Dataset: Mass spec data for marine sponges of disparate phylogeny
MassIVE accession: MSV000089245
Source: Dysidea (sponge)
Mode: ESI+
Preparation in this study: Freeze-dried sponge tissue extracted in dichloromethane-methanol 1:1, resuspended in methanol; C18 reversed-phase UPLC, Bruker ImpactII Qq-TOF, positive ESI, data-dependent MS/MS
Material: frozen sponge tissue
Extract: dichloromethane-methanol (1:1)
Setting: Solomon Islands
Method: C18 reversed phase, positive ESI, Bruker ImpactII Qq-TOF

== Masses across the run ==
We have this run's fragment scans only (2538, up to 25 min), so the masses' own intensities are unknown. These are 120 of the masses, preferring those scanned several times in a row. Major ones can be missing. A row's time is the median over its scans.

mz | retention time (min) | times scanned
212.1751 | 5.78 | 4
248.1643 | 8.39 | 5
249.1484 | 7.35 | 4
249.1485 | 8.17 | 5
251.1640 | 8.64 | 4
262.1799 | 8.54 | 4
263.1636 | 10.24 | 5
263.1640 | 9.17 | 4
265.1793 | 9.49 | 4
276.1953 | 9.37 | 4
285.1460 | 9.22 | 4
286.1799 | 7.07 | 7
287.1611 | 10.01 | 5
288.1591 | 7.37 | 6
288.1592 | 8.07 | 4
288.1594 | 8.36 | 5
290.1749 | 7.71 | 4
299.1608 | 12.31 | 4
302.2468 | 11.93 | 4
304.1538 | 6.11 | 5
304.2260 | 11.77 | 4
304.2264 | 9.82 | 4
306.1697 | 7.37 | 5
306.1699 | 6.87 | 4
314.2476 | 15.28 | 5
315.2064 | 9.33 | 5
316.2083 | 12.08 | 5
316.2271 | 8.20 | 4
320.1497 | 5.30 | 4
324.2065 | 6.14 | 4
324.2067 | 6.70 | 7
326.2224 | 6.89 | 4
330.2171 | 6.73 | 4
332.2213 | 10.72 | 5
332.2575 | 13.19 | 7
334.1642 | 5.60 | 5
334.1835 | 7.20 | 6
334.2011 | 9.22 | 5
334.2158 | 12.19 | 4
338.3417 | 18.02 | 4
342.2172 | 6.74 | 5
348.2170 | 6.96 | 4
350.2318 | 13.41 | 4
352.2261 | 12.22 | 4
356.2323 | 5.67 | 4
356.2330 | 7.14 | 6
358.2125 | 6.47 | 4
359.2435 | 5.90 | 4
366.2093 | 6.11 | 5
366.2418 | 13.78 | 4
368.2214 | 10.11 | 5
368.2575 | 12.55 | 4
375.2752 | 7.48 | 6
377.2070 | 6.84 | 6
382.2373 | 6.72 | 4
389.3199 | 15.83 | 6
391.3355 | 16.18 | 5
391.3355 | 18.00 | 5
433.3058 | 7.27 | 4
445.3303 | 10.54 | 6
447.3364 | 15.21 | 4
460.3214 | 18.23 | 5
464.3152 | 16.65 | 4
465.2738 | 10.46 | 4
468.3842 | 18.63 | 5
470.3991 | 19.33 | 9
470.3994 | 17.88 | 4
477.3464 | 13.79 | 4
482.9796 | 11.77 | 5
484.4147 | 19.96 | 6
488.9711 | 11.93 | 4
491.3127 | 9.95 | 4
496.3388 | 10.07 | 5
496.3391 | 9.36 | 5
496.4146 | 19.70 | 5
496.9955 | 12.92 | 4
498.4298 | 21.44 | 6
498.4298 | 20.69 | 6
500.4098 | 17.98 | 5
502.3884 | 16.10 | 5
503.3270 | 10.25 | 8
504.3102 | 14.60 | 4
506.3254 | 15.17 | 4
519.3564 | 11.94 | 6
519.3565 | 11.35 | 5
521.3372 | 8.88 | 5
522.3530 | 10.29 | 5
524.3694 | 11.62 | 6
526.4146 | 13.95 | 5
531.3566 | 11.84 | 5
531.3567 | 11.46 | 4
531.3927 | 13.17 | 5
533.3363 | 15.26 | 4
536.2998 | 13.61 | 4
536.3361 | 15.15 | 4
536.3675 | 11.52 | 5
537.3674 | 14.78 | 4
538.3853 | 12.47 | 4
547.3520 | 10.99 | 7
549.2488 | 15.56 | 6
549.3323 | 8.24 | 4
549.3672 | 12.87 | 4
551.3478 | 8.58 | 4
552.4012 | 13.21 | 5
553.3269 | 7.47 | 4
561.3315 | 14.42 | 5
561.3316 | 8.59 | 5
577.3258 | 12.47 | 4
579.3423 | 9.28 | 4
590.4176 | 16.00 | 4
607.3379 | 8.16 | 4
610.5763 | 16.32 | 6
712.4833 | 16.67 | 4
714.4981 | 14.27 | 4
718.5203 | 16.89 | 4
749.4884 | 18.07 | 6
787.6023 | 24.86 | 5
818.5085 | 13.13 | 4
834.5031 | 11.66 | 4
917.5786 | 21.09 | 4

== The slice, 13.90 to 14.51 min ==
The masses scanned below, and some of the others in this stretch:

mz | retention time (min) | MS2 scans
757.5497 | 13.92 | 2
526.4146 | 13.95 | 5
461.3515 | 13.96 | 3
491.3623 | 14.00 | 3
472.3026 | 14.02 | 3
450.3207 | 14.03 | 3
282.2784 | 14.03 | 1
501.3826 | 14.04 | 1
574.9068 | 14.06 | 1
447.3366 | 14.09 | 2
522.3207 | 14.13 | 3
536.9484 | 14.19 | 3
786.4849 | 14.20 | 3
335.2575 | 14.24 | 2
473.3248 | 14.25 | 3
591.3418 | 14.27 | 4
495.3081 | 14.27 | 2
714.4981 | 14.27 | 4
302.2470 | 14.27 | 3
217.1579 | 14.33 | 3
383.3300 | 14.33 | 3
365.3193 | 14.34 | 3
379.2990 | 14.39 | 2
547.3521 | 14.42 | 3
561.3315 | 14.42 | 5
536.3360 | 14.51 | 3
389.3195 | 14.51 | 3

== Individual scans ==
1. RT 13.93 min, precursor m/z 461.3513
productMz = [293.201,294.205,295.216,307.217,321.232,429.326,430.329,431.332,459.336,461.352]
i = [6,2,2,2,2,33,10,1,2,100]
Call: Tentative composition C31H45N2O+. Confidence 0.90.
Peak assignments: m/z 461.352 precursor | m/z 429.326 C30H41N2+ | m/z 321.232 C22H29N2+ | m/z 307.217 C21H27N2+ | m/z 295.216 C20H27N2+ | m/z 293.201 C20H25N2+

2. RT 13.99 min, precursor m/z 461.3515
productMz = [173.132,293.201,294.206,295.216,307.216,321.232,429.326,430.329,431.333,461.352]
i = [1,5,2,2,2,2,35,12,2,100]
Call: Tentative composition C31H45N2O+. Confidence 0.90.
Peak assignments: m/z 461.352 precursor | m/z 429.326 C30H41N2+ | m/z 321.232 C22H29N2+ | m/z 307.216 C21H27N2+ | m/z 295.216 C20H27N2+ | m/z 293.201 C20H25N2+

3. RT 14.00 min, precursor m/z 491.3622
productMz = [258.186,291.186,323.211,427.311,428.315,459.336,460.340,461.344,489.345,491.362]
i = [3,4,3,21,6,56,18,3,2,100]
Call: Tentative composition C32H47N2O2+. Confidence 0.53.
Peak assignments: m/z 491.362 precursor | m/z 459.336 C31H43N2O+ | m/z 427.311 C30H39N2+ | m/z 323.211 C21H27N2O+ | m/z 291.186 C20H23N2+ | m/z 258.186 C17H24NO+

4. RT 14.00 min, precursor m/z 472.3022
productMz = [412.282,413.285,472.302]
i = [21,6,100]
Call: Likely formula C26H43NO5 ([M+Na]+, ion C26H43NNaO5+). Confidence 0.98.
Peak assignments: m/z 472.302 precursor | m/z 412.282 C24H39NNaO3+

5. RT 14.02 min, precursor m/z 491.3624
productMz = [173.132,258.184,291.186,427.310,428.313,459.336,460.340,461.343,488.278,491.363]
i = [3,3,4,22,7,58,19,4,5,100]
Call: Tentative composition C32H47N2O2+. Confidence 0.53.
Peak assignments: m/z 491.363 precursor | m/z 459.336 C31H43N2O+ | m/z 427.310 C30H39N2+ | m/z 291.186 C20H23N2+ | m/z 258.184 C17H24NO+ | m/z 173.132 C13H17+

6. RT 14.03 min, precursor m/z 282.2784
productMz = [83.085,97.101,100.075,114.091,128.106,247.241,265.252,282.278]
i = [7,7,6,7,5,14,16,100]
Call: A weak lead: FA 18:1 amide, C18H35NO, [M+H]+. Confidence 0.53.
Peak assignments: m/z 282.278 precursor | m/z 265.252 C18H33O+ | m/z 247.241 C18H31+ | m/z 128.106 C7H14NO+ | m/z 114.091 C6H12NO+ | m/z 100.075 C5H10NO+ | m/z 97.101 C7H13+ | m/z 83.085 C6H11+

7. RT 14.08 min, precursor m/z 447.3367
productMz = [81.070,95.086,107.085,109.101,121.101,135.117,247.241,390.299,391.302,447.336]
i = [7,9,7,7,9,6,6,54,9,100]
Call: By mass alone: 109.101 C8H13+, 107.085 C8H11+, 95.086 C7H11+, 81.070 C6H9+. Formula: undetermined. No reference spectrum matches.

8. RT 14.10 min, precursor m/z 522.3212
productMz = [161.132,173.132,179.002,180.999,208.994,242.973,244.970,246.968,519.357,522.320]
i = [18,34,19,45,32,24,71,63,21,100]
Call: By mass alone: 173.132 C13H17+, 161.132 C12H17+. Formula: undetermined. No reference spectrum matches.

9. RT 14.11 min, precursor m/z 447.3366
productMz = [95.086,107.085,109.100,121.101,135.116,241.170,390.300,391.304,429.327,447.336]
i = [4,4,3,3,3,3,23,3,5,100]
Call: Mass differences fit H2O to 429.327. By mass alone: 109.100 C8H13+, 107.085 C8H11+, 95.086 C7H11+. Formula: undetermined. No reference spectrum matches.

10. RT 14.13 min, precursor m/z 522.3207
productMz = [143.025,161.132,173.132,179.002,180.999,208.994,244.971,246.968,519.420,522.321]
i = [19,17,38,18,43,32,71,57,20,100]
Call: By mass alone: 173.132 C13H17+, 161.132 C12H17+. Formula: undetermined. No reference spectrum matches.

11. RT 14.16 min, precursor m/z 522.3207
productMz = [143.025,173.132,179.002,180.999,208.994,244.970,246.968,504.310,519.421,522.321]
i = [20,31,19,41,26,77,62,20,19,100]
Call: Mass differences fit H2O to 504.310. By mass alone: 173.132 C13H17+. Formula: undetermined. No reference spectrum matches.

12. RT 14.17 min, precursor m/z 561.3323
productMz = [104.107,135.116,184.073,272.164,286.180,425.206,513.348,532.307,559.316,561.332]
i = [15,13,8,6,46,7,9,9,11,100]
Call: By mass alone: 104.107 C5H14NO+. Possible markers: 104.107 (choline). Formula candidates: C34H45N2O5+ 0.14. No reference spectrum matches.

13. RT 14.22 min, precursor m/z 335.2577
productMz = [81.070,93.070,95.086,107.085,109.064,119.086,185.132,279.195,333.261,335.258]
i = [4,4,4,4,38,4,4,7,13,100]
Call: The ion is C21H35O3+. Confidence 0.99.
Peak assignments: m/z 335.258 precursor | m/z 279.195 C17H27O3+ | m/z 119.086 C9H11+ | m/z 109.064 C7H9O+ | m/z 107.085 C8H11+ | m/z 95.086 C7H11+ | m/z 93.070 C7H9+ | m/z 81.070 C6H9+

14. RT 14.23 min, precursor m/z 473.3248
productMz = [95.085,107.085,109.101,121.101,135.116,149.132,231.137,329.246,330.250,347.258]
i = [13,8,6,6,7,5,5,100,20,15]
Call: Likely formula C29H44O5 ([M+H]+, ion C29H45O5+). Confidence 0.80. Likely class: Prenol lipids.
Peak assignments: m/z 347.258 C22H35O3+ | m/z 329.246 C22H33O2+ | m/z 231.137 C15H19O2+ | m/z 149.132 C11H17+ | m/z 109.101 C8H13+ | m/z 107.085 C8H11+ | m/z 95.085 C7H11+

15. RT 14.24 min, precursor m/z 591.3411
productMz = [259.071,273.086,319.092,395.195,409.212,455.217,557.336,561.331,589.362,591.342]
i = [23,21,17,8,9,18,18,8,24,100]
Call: Mass differences fit CH2O to 561.331. Formula: undetermined. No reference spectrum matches.

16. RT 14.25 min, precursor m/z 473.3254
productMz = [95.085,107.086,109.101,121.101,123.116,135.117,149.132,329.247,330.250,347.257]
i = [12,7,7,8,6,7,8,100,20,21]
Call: Likely formula C29H44O5 ([M+H]+, ion C29H45O5+). Confidence 0.80. Likely class: Prenol lipids.
Peak assignments: m/z 347.257 C22H35O3+ | m/z 329.247 C22H33O2+ | m/z 149.132 C11H17+ | m/z 123.116 C9H15+ | m/z 109.101 C8H13+ | m/z 107.086 C8H11+ | m/z 95.085 C7H11+

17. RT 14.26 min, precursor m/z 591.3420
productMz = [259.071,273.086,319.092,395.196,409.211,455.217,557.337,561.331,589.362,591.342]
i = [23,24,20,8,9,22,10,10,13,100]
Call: Mass differences fit CH2O to 561.331. Formula candidates: C35H47N2O6+ 0.10. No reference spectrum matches.

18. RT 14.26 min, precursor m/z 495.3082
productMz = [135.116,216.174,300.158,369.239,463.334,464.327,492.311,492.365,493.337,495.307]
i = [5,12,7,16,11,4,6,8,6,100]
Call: Elutes with scan 14, and together they fit one molecule, C29H44O5, as [M+H]+ there and [M+Na]+ here. The ion is then C29H44NaO5+.

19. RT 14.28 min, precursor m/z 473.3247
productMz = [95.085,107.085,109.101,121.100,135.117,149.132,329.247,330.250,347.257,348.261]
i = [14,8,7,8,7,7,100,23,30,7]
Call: Likely formula C29H44O5 ([M+H]+, ion C29H45O5+). Confidence 0.80. Likely class: Prenol lipids.
Peak assignments: m/z 347.257 C22H35O3+ | m/z 329.247 C22H33O2+ | m/z 149.132 C11H17+ | m/z 109.101 C8H13+ | m/z 107.085 C8H11+ | m/z 95.085 C7H11+

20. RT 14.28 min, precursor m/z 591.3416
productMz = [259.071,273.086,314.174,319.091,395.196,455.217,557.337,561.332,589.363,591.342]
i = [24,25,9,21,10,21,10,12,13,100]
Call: Mass differences fit CH2O to 561.332. Formula candidates: C35H47N2O6+ 0.11. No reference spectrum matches.

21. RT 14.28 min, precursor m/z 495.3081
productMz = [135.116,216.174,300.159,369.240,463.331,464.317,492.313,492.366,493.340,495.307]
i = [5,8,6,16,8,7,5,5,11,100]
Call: Appears at about the same time as scan 14, and the two masses fit one molecule, C29H44O5, as [M+H]+ there and [M+Na]+ here. That would make the ion C29H44NaO5+.

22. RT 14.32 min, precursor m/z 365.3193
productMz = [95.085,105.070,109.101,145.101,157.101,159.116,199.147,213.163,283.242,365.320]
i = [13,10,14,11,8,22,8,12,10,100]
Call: The ion is C27H41+. Confidence 0.99. Likely class: Steroids and steroid derivatives.
Structure candidates for C27H44O2 [M+H-2H2O]+, most likely first: CC(C)=CCCC(C)C1CCC2C3C(O)C=C4CC(O)CCC4(C)C3CCC12C 0.09 | cholesta-5,7-dien-3beta,25-diol, CC(CCCC(C)(C)O)C1CCC2C3=CC=C4CC(O)CCC4(C)C3CCC21C 0.04 | something else 0.87
Peak assignments: m/z 365.320 precursor | m/z 283.242 C21H31+ | m/z 213.163 C16H21+ | m/z 199.147 C15H19+ | m/z 159.116 C12H15+ | m/z 157.101 C12H13+ | m/z 145.101 C11H13+ | m/z 109.101 C8H13+ | m/z 105.070 C8H9+ | m/z 95.085 C7H11+

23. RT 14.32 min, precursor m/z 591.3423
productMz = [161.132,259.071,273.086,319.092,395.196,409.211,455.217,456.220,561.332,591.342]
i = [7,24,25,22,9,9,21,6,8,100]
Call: Mass differences fit CH2O to 561.332. By mass alone: 161.132 C12H17+. Formula: undetermined. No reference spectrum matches.

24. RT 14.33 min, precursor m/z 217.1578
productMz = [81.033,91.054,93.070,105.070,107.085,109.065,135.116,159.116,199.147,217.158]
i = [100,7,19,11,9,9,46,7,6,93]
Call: The ion is C15H21O+. Confidence 1.00.
Peak assignments: m/z 217.158 precursor | m/z 199.147 C15H19+ | m/z 159.116 C12H15+ | m/z 109.065 C7H9O+ | m/z 107.085 C8H11+ | m/z 105.070 C8H9+ | m/z 93.070 C7H9+ | m/z 91.054 C7H7+ | m/z 81.033 C5H5O+

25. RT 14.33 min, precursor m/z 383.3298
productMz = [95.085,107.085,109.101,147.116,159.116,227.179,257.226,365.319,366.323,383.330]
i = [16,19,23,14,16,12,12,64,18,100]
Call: The ion is C27H43O+. Confidence 1.00. Likely class: Steroids and steroid derivatives.
Peak assignments: m/z 383.330 precursor | m/z 365.319 C27H41+ | m/z 257.226 C19H29+ | m/z 227.179 C17H23+ | m/z 159.116 C12H15+ | m/z 147.116 C11H15+ | m/z 109.101 C8H13+ | m/z 107.085 C8H11+ | m/z 95.085 C7H11+

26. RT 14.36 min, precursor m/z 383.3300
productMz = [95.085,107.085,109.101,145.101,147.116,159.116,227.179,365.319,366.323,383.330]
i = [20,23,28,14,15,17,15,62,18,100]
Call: The ion is C27H43O+. Confidence 1.00. Likely class: Steroids and steroid derivatives.
Peak assignments: m/z 383.330 precursor | m/z 365.319 C27H41+ | m/z 227.179 C17H23+ | m/z 159.116 C12H15+ | m/z 147.116 C11H15+ | m/z 145.101 C11H13+ | m/z 109.101 C8H13+ | m/z 107.085 C8H11+ | m/z 95.085 C7H11+

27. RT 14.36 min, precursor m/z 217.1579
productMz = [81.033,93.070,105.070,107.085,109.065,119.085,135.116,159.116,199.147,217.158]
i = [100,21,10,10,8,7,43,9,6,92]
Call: The ion is C15H21O+. Confidence 1.00.
Peak assignments: m/z 217.158 precursor | m/z 159.116 C12H15+ | m/z 119.085 C9H11+ | m/z 109.065 C7H9O+ | m/z 107.085 C8H11+ | m/z 105.070 C8H9+ | m/z 93.070 C7H9+ | m/z 81.033 C5H5O+

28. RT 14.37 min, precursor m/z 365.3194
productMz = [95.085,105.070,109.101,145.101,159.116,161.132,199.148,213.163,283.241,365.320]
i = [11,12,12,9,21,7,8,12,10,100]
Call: The ion is C27H41+. Confidence 0.99. Likely class: Steroids and steroid derivatives.
Structure candidates for C27H44O2 [M+H-2H2O]+, most likely first: CC(C)=CCCC(C)C1CCC2C3C(O)C=C4CC(O)CCC4(C)C3CCC12C 0.09 | cholesta-5,7-dien-3beta,25-diol, CC(CCCC(C)(C)O)C1CCC2C3=CC=C4CC(O)CCC4(C)C3CCC21C 0.04 | something else 0.87
Peak assignments: m/z 365.320 precursor | m/z 283.241 C21H31+ | m/z 213.163 C16H21+ | m/z 199.148 C15H19+ | m/z 161.132 C12H17+ | m/z 159.116 C12H15+ | m/z 145.101 C11H13+ | m/z 109.101 C8H13+ | m/z 105.070 C8H9+ | m/z 95.085 C7H11+

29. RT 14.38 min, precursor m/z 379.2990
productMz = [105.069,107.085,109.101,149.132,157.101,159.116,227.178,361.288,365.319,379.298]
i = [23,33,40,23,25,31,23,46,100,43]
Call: The ion is C27H39O+. Another ion of the same compound would help confirm this. Confidence 0.93.
Peak assignments: m/z 379.298 precursor | m/z 361.288 C27H37+ | m/z 227.178 C17H23+ | m/z 159.116 C12H15+ | m/z 157.101 C12H13+ | m/z 149.132 C11H17+ | m/z 109.101 C8H13+ | m/z 107.085 C8H11+ | m/z 105.069 C8H9+

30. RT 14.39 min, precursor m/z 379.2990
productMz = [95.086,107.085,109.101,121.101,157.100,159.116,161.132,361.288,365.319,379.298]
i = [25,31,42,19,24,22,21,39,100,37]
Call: The ion is C27H39O+. Another ion of the same compound would help confirm this. Confidence 0.94.
Peak assignments: m/z 379.298 precursor | m/z 361.288 C27H37+ | m/z 161.132 C12H17+ | m/z 159.116 C12H15+ | m/z 157.100 C12H13+ | m/z 109.101 C8H13+ | m/z 107.085 C8H11+ | m/z 95.086 C7H11+

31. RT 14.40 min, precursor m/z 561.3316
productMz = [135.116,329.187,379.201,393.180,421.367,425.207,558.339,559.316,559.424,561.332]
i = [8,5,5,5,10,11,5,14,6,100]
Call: Formula: undetermined. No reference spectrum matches.

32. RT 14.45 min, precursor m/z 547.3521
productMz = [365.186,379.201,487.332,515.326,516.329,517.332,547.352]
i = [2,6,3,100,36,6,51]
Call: Likely formula C34H46N2O4 ([M+H]+, ion C34H47N2O4+). Confidence 0.86. Likely class: Prenol lipids.
Peak assignments: m/z 547.352 precursor | m/z 515.326 C33H43N2O3+ | m/z 379.201 C23H27N2O3+

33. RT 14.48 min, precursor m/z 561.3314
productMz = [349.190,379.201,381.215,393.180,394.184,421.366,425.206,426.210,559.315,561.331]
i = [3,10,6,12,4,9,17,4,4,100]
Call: Formula candidates: C34H45N2O5+ 0.15. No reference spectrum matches.

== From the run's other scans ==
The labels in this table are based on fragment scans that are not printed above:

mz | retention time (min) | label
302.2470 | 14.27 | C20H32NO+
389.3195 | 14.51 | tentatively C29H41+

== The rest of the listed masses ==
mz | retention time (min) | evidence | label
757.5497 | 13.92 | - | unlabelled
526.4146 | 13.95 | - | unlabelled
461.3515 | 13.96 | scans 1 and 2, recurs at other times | tentatively C31H45N2O+ (perhaps background, or a peak's tail)
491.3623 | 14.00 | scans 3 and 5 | tentatively C32H47N2O2+
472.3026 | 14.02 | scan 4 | probably C26H43NO5 [M+Na]+
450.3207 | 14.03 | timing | probably [M+H]+ of the molecule that gives 472.3026 (C26H43NO5)
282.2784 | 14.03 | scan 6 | tentatively FA 18:1 amide, C18H35NO [M+H]+, usually a lab contaminant
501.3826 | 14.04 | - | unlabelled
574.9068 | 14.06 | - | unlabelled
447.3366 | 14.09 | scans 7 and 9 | unlabelled
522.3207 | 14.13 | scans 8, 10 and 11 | unlabelled
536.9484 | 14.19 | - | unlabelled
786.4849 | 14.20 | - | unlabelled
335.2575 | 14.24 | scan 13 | C21H35O3+
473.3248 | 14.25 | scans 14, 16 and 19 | probably C29H44O5 [M+H]+
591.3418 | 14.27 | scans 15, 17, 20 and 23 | unlabelled
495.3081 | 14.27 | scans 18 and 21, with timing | probably [M+Na]+ of the molecule that gives 473.3248 (C29H44O5)
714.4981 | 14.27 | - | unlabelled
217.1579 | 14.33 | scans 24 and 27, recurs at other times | C15H21O+ (perhaps background, or a peak's tail)
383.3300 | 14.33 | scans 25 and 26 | C27H43O+
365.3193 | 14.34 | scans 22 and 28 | C27H41+
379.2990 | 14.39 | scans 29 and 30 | probably C27H39O+
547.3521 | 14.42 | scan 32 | probably C34H46N2O4 [M+H]+
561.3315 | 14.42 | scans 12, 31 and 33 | unlabelled
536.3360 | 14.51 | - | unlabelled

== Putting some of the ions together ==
- At 14.02 min, 2 masses probably come from one molecule, C26H43NO5: 472.3026 [M+Na]+ and 450.3207 [M+H]+.
- At 14.25 min, 2 masses probably come from one molecule, C29H44O5: 473.3248 [M+H]+ and 495.3081 [M+Na]+.